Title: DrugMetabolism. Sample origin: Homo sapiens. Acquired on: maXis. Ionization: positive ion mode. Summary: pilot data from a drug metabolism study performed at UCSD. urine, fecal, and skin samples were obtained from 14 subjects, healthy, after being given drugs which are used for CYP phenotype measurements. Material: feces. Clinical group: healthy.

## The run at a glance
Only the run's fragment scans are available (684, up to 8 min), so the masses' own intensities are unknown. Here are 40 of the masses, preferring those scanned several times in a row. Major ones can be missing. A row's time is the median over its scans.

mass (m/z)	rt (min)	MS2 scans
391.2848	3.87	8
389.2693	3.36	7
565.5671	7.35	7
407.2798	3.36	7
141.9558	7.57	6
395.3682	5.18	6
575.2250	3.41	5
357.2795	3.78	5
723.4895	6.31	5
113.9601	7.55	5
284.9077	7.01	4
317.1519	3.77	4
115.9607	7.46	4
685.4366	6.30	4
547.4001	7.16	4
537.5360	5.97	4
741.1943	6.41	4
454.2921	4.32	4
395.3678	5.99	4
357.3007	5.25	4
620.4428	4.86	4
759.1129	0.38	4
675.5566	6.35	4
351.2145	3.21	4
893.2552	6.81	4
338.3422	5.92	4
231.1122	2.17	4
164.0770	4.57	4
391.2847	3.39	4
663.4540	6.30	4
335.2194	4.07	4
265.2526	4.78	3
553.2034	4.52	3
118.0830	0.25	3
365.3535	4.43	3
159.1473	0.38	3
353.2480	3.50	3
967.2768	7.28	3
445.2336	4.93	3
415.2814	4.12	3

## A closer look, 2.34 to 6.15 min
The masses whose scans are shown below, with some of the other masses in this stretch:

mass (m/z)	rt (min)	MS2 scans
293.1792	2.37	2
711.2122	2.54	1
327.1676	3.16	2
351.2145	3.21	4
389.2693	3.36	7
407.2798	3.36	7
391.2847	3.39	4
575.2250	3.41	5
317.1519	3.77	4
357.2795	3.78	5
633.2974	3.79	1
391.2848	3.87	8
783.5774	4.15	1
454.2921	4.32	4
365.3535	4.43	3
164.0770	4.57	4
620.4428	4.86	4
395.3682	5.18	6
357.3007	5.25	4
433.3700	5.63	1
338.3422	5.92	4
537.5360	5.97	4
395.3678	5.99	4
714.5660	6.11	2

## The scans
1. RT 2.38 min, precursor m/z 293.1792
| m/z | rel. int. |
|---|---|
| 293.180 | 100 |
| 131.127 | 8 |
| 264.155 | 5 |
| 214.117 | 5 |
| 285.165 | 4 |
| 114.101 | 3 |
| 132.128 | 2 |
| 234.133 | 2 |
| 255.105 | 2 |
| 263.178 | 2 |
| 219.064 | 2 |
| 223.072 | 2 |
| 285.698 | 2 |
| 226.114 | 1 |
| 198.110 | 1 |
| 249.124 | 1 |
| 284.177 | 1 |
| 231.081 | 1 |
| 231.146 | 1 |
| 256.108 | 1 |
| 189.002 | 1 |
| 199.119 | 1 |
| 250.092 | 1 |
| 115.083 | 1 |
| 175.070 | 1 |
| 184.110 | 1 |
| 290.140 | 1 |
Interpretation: Mass differences fit C6H10O5 to 131.127. Small ions: 131.127 C5H15N4+, 114.101 C5H12N3+. No formula scored well. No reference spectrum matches.

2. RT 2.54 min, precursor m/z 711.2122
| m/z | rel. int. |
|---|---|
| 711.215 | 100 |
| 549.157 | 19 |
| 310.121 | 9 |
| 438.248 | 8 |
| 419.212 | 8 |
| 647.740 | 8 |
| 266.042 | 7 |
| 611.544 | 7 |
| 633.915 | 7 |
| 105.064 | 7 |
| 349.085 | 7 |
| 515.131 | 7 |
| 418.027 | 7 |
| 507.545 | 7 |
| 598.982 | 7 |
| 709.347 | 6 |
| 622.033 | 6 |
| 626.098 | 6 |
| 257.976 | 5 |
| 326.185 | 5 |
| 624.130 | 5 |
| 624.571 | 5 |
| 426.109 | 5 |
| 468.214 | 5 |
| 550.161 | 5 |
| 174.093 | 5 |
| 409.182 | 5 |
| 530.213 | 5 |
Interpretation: Mass differences fit C6H10O5 to 549.157. Small ions: 105.064 C3H9N2O2+. No formula scored well. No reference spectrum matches.

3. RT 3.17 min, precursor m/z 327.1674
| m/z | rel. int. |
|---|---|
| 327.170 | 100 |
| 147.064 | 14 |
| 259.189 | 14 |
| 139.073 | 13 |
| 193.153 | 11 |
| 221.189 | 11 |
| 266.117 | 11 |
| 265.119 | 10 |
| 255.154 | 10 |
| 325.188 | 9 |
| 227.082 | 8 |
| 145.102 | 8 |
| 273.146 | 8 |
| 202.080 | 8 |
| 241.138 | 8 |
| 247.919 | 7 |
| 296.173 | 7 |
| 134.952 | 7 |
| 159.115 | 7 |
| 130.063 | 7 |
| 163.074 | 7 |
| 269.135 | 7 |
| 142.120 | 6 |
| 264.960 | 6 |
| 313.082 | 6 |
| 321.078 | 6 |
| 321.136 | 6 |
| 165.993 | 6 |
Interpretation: Tentative composition C17H24N2NaO3+. Another ion of the same compound would help confirm this.

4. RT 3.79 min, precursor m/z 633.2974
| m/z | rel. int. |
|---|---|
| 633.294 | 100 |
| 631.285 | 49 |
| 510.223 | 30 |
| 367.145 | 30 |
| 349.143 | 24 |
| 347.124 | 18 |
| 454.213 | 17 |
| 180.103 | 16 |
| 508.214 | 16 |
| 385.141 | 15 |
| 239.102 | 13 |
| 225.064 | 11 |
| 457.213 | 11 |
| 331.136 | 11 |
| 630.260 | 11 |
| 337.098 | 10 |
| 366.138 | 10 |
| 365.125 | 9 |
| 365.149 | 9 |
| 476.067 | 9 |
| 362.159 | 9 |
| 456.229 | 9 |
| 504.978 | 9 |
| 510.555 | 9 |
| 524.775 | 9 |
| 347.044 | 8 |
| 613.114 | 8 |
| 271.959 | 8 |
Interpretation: Tentative formulas, best first: C27H45N4O13+, score 0.14. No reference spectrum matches.

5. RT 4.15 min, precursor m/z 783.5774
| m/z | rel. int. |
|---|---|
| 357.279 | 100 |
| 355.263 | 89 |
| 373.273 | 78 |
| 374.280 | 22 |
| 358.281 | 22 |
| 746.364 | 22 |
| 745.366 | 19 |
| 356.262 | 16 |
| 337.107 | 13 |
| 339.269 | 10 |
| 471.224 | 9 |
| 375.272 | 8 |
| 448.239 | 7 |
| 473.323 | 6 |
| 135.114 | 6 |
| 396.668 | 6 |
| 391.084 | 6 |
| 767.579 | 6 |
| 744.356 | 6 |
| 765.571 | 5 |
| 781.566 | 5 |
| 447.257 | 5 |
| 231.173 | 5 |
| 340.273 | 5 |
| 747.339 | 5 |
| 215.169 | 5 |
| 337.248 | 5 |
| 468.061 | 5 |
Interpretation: Tentative composition C48H79O8+. Confidence 0.74.
Ranked candidates for C48H78O8 [M+H]+: CC(CCC(=O)O)C1CCC2C3C(O)CC4CC(OC(=O)CCC(C)C5CCC6C7C(O)CC8CC(O)CCC8(C)C7CC(O)C56C)CCC4(C)C3CCC12C, p=0.33 | CC(CCC(=O)OC1CCC2(C)C(C1)CC(O)C1C2CC(O)C2(C)C(C(C)CCC(=O)O)CCC12)C1CCC2C3CCC4CC(O)CCC4(C)C3CC(O)C12C, p=0.10 | CC(CCC(=O)OC1CCC2(C)C(C1)CC(O)C1C2CC(O)C2(C)C(C(C)CCC(=O)O)CCC12)C1CCC2C3C(O)CC4CC(O)CCC4(C)C3CCC12C, p=0.09 | something else, p=0.48
Peak assignments: 231.173: C16H23O+ | 337.107: C20H17O5+ | 337.248: C24H33O+ | 339.269: C24H35O+ | 355.263: C24H35O2+ | 357.279: C24H37O2+ | 373.273: C24H37O3+ | 375.272: C20H39O6+ | 473.323: C29H45O5+

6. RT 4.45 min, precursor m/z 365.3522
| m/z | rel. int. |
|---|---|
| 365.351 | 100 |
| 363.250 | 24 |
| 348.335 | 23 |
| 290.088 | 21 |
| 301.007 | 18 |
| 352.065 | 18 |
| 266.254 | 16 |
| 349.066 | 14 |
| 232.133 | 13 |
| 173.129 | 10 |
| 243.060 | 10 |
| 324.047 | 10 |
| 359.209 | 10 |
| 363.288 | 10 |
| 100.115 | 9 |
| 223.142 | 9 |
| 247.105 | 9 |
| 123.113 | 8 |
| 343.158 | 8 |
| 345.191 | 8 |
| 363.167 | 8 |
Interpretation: Composition C23H45N2O+; not identified further. This scan alone may not settle the call.

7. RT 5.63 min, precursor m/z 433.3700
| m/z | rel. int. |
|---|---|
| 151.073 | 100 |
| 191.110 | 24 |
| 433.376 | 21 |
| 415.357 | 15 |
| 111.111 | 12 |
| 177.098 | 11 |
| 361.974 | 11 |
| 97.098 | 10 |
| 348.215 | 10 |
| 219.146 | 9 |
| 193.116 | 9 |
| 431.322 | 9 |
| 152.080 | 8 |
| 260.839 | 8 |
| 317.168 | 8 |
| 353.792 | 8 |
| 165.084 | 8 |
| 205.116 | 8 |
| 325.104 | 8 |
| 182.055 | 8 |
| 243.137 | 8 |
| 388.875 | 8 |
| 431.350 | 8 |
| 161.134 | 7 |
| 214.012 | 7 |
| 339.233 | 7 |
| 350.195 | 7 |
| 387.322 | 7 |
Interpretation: Mass differences fit H2O to 415.357. Tentative formulas, best first: C28H49O3+, score 0.23. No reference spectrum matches.

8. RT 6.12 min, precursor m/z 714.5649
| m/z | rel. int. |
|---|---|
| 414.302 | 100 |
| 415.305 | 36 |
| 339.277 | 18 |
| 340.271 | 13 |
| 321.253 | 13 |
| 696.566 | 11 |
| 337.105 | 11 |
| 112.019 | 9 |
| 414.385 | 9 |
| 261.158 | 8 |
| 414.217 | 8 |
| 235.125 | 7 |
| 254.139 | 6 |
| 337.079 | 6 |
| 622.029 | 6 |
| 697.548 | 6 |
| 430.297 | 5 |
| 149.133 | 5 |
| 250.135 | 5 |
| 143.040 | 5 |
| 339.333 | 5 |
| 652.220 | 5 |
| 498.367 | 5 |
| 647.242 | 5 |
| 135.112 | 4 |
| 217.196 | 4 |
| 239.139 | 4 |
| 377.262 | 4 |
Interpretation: Tentative composition C44H76NO6+. Confidence 0.61.
Peak assignments: 149.133: C11H17+ | 217.196: C16H25+ | 239.139: C17H19O+ | 254.139: C13H20NO4+ | 321.253: C24H33+ | 414.302: C26H40NO3+ | 430.297: C26H40NO4+

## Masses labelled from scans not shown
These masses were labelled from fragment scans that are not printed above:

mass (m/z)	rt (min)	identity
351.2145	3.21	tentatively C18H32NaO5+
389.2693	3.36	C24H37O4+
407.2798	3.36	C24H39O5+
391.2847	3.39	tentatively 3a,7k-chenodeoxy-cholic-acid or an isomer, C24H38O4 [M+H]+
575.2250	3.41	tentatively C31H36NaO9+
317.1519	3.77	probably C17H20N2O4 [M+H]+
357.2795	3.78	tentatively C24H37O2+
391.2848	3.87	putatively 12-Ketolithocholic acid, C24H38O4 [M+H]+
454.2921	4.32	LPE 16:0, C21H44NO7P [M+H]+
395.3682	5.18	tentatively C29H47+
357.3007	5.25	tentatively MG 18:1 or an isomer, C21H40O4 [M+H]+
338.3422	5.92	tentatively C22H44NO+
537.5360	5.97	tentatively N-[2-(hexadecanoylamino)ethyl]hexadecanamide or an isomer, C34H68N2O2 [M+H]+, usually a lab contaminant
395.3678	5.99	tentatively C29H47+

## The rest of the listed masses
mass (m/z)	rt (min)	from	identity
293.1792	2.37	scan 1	no label
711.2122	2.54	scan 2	no label
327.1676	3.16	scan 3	tentatively C17H24N2NaO3+
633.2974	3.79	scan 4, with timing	probably [2M+H]+ of the molecule that gives 317.1519 (C17H20N2O4)
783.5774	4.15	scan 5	tentatively C48H79O8+
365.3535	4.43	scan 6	probably C23H45N2O+
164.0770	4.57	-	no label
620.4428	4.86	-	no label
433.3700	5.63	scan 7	no label
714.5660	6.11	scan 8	tentatively C44H76NO6+

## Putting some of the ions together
- At 3.77 min, 2 masses probably come from one molecule, C17H20N2O4: 317.1519 [M+H]+ and 633.2974 [2M+H]+.